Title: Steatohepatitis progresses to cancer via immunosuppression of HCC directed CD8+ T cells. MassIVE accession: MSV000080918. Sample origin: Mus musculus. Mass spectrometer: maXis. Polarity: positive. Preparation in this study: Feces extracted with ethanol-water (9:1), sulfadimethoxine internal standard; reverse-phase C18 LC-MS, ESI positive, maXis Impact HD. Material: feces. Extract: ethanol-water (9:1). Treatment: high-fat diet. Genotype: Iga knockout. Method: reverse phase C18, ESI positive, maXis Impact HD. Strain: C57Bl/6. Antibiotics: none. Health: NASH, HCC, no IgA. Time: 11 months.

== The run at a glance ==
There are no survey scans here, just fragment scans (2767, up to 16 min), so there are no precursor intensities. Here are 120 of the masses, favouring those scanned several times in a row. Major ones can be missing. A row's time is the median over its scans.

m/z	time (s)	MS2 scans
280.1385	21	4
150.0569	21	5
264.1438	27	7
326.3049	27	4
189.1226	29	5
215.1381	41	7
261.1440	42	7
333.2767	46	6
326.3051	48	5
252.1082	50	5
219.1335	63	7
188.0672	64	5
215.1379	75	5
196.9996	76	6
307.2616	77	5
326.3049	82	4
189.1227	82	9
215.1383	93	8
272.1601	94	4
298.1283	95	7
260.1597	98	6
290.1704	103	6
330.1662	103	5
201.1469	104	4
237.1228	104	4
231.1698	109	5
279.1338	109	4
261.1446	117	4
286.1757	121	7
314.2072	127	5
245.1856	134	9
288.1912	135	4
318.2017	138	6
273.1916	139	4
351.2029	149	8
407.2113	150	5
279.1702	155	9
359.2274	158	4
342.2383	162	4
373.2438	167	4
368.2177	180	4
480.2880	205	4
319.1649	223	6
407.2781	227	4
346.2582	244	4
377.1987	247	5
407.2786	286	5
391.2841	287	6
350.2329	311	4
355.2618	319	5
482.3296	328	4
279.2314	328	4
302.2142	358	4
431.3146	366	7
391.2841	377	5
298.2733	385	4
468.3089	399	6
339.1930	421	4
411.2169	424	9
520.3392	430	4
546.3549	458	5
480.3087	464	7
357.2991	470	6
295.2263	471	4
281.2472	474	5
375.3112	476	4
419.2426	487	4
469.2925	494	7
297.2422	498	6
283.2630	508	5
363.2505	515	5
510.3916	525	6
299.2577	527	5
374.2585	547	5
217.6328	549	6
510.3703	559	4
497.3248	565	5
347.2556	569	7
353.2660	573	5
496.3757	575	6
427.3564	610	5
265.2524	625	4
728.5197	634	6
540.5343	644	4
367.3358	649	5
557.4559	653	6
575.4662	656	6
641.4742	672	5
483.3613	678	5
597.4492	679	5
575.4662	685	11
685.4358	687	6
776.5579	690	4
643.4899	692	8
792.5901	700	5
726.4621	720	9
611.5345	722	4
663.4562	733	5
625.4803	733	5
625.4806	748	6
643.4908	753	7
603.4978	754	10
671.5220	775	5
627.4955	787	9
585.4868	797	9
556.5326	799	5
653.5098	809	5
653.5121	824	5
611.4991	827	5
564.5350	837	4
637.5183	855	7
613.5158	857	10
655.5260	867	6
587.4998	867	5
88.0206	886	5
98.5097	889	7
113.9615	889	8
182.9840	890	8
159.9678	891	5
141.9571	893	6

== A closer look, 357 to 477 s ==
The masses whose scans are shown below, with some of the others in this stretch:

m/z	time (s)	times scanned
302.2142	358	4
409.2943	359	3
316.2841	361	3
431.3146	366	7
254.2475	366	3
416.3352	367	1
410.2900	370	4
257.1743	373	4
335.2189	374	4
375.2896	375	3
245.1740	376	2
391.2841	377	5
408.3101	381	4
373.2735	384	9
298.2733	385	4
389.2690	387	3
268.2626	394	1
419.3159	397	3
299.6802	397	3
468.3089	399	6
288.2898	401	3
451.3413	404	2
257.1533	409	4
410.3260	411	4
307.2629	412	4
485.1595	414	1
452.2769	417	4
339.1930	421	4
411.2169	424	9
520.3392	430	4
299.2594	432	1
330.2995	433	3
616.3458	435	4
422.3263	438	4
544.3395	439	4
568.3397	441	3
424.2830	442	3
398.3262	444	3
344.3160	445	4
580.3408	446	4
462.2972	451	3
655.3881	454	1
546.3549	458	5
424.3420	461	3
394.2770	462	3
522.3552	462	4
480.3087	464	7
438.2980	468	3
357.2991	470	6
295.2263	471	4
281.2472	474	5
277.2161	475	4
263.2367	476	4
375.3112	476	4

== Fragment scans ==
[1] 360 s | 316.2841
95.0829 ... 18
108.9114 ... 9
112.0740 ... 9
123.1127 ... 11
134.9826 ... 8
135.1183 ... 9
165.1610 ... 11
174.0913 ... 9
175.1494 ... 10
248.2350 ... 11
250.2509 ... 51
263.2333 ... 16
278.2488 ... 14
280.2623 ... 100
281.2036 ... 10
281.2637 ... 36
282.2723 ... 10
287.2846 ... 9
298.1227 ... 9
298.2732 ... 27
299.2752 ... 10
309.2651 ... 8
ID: The ion is C18H38NO3+.
Peaks: 112.0740: C6H10NO+ | 248.2350: C17H30N+ | 250.2509: C17H32N+ | 263.2333: C18H31O+ (loss of 2 H2O + NH3) | 280.2623: C18H34NO+ (loss of 2 H2O) | 298.2732: C18H36NO2+ (loss of H2O)

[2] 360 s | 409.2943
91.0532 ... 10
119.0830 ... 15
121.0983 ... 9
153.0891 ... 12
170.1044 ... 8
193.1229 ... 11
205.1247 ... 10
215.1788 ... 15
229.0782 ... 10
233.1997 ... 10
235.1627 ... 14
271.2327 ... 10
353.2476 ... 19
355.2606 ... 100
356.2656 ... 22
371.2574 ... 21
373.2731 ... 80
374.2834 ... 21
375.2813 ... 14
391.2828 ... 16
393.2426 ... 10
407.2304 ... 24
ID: The ion is C24H41O5+.
Peaks: 91.0532: C7H7+ | 153.0891: C9H13O2+ | 215.1788: C16H23+ (loss of C8H18O5) | 355.2606: C24H35O2+ (loss of 3 H2O) | 373.2731: C24H37O3+ (loss of 2 H2O) | 391.2828: C24H39O4+ (loss of H2O)

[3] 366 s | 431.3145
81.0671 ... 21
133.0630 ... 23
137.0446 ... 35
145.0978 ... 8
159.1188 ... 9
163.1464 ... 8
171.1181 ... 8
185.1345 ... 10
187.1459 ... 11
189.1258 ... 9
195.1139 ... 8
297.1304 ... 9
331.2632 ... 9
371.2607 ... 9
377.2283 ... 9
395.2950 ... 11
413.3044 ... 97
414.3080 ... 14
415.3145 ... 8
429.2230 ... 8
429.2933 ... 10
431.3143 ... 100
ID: The ion is C27H43O4+.
Peaks: 133.0630: C9H9O+ | 163.1464: C12H19+ | 187.1459: C14H19+ | 189.1258: C13H17O+ | 331.2632: C22H35O2+ (loss of C5H8O2) | 395.2950: C27H39O2+ (loss of 2 H2O) | 413.3044: C27H41O3+ (loss of H2O) | 431.3143: precursor

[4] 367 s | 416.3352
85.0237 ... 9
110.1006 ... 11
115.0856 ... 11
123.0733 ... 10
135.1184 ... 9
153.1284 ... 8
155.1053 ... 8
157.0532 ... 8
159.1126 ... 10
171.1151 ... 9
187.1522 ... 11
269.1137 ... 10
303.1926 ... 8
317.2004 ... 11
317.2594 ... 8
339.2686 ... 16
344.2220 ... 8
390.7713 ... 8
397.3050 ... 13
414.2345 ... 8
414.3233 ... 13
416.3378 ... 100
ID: Tentative composition C23H46NO5+. This scan alone may not settle the call.

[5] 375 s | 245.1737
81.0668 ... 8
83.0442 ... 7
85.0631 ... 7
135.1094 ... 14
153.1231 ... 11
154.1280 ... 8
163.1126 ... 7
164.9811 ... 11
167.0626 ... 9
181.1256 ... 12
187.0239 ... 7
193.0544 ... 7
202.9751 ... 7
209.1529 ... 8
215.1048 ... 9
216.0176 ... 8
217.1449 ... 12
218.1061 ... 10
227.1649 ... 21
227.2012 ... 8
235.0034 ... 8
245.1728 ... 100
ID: Tentative composition C13H25O4+.

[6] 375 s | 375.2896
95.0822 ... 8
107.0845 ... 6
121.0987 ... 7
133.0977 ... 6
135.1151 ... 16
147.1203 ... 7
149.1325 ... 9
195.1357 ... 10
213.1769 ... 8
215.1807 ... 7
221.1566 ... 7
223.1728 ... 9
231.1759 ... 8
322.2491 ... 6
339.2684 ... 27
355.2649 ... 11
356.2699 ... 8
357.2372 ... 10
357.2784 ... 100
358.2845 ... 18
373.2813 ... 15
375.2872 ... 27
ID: The ion is C24H39O3+. Class: Steroids and steroid derivatives.
Peaks: 107.0845: C8H11+ | 135.1151: C10H15+ | 149.1325: C11H17+ | 195.1357: C12H19O2+ (loss of C12H20O) | 339.2684: C24H35O+ (loss of 2 H2O) | 357.2784: C24H37O2+ (loss of H2O) | 375.2872: precursor

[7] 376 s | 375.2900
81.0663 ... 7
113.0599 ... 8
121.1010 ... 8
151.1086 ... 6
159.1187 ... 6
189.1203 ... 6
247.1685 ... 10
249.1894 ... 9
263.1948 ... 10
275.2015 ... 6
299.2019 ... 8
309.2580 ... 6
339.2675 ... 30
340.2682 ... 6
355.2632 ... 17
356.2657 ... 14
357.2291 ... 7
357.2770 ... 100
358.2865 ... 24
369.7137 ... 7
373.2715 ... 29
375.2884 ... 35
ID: The ion is C24H39O3+.
Peaks: 113.0599: C6H9O2+ | 121.1010: C9H13+ | 247.1685: C16H23O2+ (loss of C8H16O) | 309.2580: C23H33+ | 339.2675: C24H35O+ (loss of 2 H2O) | 357.2770: C24H37O2+ (loss of H2O) | 358.2865: C24H38O2+• | 375.2884: precursor

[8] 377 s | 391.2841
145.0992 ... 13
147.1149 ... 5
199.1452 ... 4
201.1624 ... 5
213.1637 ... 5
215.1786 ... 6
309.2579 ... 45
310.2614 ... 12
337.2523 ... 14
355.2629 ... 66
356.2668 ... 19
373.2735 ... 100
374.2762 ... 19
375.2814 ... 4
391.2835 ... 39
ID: Neutral formula C24H38O4 ([M+H]+); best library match 12-Ketolithocholic acid, SMILES CC(CCC(=O)O)C1CCC2C3CCC4CC(O)CCC4(C)C3CC(=O)C12C. (Lipids and lipid-like molecules > Steroids and steroid derivatives).
Peaks: 145.0992: C11H13+ | 201.1624: C15H21+ (loss of C9H18O4) | 213.1637: C16H21+ (loss of C8H18O4) | 215.1786: C16H23+ (loss of C8H16O4) | 309.2579: C23H33+ | 337.2523: C24H33O+ (loss of 3 H2O) | 355.2629: C24H35O2+ (loss of 2 H2O) | 373.2735: C24H37O3+ (loss of H2O) | 391.2835: precursor

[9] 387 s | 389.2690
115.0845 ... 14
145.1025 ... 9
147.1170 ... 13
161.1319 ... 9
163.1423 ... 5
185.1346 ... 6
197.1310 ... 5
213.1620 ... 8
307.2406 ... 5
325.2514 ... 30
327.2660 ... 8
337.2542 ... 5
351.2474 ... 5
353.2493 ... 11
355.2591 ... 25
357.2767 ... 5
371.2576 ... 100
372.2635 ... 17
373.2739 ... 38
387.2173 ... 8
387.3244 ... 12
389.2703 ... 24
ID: The ion is C24H37O4+. Class: Steroids and steroid derivatives.
Peaks: 147.1170: C11H15+ | 161.1319: C12H17+ | 197.1310: C15H17+ (loss of C9H20O4) | 213.1620: C16H21+ (loss of C8H16O4) | 307.2406: C23H31+ | 325.2514: C23H33O+ (loss of CH2O2 + H2O) | 327.2660: C23H35O+ (loss of CH2O3) | 371.2576: C24H35O3+ (loss of H2O) | 389.2703: precursor

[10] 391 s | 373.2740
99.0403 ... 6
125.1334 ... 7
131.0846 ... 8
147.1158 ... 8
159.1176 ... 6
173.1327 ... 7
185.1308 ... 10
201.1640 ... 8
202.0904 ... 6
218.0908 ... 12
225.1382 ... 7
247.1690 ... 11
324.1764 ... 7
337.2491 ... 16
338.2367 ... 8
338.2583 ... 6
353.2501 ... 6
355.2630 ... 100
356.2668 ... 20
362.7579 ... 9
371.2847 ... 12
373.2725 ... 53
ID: The ion is C24H37O3+.
Peaks: 131.0846: C10H11+ | 147.1158: C11H15+ | 173.1327: C13H17+ | 185.1308: C14H17+ (loss of C10H20O3) | 201.1640: C15H21+ (loss of C9H16O3) | 218.0908: C13H14O3+• | 247.1690: C16H23O2+ (loss of C8H14O) | 337.2491: C24H33O+ (loss of 2 H2O) | 355.2630: C24H35O2+ (loss of H2O) | 373.2725: precursor

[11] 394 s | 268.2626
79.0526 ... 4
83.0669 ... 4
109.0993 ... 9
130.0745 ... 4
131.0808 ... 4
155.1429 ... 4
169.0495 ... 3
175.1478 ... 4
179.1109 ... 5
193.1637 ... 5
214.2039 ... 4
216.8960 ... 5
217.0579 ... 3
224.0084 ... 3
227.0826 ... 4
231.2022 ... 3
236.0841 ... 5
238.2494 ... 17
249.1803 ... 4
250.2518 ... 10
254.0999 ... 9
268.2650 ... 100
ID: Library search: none. No formula scored well. Neutral losses: H2O to 250.2518, CH2O to 238.2494. Fragments with one fitting formula: 155.1429 C10H19O+.

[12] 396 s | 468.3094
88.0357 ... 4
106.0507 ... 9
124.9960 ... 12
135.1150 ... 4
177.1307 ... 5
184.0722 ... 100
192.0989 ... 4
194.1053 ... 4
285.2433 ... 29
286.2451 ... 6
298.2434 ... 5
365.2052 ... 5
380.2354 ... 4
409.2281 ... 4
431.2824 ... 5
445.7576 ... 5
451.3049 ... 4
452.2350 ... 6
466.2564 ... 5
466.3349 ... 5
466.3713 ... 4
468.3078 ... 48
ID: The ion is C22H47NO7P+. Class: Glycerophospholipids.
Peaks: 135.1150: C10H15+ | 184.0722: C5H15NO4P+ | 285.2433: C20H31N+• | 365.2052: C17H34O6P+ (loss of C5H13NO) | 380.2354: C21H35NO3P+ | 468.3078: precursor

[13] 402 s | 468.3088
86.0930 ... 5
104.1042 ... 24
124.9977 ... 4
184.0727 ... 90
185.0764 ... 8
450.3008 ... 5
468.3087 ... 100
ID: [M+H]+ of LPC 14:0, C22H46NO7P; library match, given at the level the spectrum supports. Branching and the place of the chain on the backbone are not determined.
Peaks: 184.0727: C5H15NO4P+ | 468.3087: precursor

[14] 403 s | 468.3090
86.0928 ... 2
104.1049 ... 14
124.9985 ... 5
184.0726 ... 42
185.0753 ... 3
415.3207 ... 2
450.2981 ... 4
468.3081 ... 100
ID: LPC 14:0, C22H46NO7P, [M+H]+; lysophosphatidylcholine by its class-specific fragments. The spectrum gives chain length, not branching or attachment site.
Peaks: 124.9985: C2H6O4P+ | 184.0726: C5H15NO4P+ | 450.2981: C22H45NO6P+ (loss of H2O) | 468.3081: precursor

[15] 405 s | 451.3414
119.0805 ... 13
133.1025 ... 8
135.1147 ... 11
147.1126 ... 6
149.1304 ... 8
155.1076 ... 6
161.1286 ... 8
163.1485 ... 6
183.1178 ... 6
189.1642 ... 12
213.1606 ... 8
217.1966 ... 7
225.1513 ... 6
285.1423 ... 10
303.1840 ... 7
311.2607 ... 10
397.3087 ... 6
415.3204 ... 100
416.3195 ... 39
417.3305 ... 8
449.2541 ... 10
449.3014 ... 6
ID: The ion is C27H47O5+.
Peaks: 135.1147: C10H15+ | 149.1304: C11H17+ | 397.3087: C27H41O2+ (loss of 3 H2O) | 415.3204: C27H43O3+ (loss of 2 H2O)

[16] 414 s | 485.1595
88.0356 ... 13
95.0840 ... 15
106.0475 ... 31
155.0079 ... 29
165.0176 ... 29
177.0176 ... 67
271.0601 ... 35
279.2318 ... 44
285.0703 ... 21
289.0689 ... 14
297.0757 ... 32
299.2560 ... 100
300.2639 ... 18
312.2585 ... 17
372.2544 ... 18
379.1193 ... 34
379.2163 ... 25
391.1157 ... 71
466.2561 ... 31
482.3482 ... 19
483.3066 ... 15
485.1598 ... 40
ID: The ion is C29H25O7+. This scan alone may not settle the call.

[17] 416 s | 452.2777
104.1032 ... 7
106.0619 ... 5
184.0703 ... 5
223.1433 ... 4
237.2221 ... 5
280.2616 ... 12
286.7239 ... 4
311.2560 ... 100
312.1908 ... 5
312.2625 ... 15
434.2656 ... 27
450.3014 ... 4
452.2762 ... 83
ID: lysophosphatidylethanolamine; LPE 16:1; C21H42NO7P; [M+H]+. The chain is known only by its carbons and double bonds.
Peaks: 223.1433: C10H24O3P+ | 280.2616: C18H34NO+ (loss of C3H9O6P) | 311.2560: C19H35O3+ (loss of C2H8NO4P) | 312.1908: C13H31NO5P+ (loss of C8H12O2) | 434.2656: C21H41NO6P+ (loss of H2O) | 452.2762: precursor

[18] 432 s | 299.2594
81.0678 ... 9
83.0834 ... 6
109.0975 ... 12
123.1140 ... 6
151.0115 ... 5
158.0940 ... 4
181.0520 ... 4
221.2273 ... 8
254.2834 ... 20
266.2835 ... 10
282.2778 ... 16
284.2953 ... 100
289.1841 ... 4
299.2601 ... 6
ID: Tentative composition C18H35O3+. This scan alone may not settle the call. Much of the strong signal is not assigned to this ion.

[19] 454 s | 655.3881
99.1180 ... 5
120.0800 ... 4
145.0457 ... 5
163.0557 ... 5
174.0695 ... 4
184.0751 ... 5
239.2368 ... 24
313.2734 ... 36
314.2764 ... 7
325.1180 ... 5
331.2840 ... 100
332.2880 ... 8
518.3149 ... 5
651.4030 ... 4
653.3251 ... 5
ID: Tentative composition C31H59O14+.
Peaks: 239.2368: C16H31O+ | 313.2734: C19H37O3+ | 325.1180: C23H17O2+ | 331.2840: C19H39O4+

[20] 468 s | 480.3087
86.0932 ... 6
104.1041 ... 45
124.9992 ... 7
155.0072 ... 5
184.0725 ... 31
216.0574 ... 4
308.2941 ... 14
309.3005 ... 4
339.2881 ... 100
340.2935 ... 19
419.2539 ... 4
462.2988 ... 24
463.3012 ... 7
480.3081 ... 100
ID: The ion is C23H47NO7P+.
Peaks: 124.9992: C2H6O4P+ | 184.0725: C5H15NO4P+ | 308.2941: C20H38NO+ (loss of C3H9O6P) | 339.2881: C21H39O3+ (loss of C2H8NO4P) | 419.2539: C21H40O6P+ (loss of C2H7NO) | 480.3081: precursor

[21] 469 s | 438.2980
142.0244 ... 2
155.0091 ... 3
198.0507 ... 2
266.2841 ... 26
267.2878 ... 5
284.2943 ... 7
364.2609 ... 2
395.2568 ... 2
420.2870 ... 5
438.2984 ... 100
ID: [M+H]+ of C21H44NO6P. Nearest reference: LPE O-16:1; the fit is partial. Double-bond position and branching are not determined.
Peaks: 142.0244: C2H9NO4P+ | 155.0091: C3H8O5P+ | 198.0507: C5H13NO5P+ | 266.2841: C18H36N+ (loss of C3H9O6P) | 284.2943: C18H38NO+ (loss of C3H7O5P) | 364.2609: C18H39NO4P+ (loss of C3H6O2) | 420.2870: C21H43NO5P+ (loss of H2O) | 438.2984: precursor

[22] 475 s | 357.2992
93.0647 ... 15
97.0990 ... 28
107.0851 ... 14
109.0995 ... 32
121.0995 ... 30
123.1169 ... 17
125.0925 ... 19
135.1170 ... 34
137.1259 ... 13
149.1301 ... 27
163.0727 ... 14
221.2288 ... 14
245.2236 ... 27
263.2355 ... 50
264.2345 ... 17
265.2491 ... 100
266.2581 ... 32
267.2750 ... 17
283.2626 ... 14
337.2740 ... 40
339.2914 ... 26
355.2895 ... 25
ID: The ion is C21H41O4+.
Peaks: 107.0851: C8H11+ | 109.0995: C8H13+ | 121.0995: C9H13+ | 123.1169: C9H15+ | 135.1170: C10H15+ | 245.2236: C18H29+ | 263.2355: C18H31O+ | 265.2491: C18H33O+ (loss of C3H8O3) | 283.2626: C18H35O2+ (loss of C3H6O2)

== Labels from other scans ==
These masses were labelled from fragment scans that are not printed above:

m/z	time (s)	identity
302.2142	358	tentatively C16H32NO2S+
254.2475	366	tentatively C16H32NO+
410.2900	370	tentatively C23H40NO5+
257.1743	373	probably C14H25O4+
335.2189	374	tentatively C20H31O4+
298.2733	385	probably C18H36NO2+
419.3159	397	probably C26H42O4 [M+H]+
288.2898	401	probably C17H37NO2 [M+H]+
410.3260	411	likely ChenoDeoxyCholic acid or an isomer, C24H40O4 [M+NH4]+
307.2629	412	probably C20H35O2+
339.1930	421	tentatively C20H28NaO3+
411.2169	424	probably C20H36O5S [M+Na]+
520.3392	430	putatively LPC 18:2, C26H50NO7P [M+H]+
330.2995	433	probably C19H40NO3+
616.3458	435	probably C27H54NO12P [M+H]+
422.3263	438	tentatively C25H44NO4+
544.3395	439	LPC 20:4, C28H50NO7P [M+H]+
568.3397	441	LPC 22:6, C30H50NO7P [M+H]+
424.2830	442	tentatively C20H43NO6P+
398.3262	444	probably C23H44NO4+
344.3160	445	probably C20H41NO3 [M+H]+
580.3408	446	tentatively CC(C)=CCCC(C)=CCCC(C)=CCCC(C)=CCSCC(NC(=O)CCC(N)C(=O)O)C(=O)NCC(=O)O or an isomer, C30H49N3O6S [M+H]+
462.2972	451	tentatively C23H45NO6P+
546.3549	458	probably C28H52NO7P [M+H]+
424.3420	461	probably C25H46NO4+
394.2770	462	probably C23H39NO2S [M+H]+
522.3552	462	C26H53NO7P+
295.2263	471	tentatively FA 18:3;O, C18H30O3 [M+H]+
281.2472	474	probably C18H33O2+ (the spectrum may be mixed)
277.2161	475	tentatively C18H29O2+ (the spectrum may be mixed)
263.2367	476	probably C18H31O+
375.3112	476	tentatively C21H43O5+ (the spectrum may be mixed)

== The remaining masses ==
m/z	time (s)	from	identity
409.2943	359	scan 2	C24H41O5+
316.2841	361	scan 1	C18H38NO3+
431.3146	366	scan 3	C27H43O4+
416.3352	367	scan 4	tentatively C23H46NO5+
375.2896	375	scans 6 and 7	C24H39O3+
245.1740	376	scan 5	tentatively C13H25O4+
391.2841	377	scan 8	putatively 12-Ketolithocholic acid, C24H38O4 [M+H]+
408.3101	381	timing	probably [M+NH4]+ of the molecule that gives 391.2841 (putatively 12-Ketolithocholic acid)
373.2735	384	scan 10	C24H37O3+
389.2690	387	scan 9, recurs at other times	C24H37O4+ (perhaps background, or a peak's tail)
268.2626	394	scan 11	not assigned
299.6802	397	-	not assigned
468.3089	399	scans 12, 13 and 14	putatively LPC 14:0, C22H46NO7P [M+H]+
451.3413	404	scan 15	C27H47O5+
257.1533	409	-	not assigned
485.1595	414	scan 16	probably C29H25O7+
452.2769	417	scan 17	LPE 16:1, C21H42NO7P [M+H]+
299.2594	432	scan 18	tentatively C18H35O3+ (the spectrum may be mixed)
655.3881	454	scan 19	tentatively C31H59O14+
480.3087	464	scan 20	C23H47NO7P+
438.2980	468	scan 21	tentatively LPE O-16:1 or an isomer, C21H44NO6P [M+H]+
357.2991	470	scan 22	C21H41O4+

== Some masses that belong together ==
- At 377 s, 2 masses probably come from one molecule, putatively 12-Ketolithocholic acid (C24H38O4): 391.2841 [M+H]+ and 408.3101 [M+NH4]+.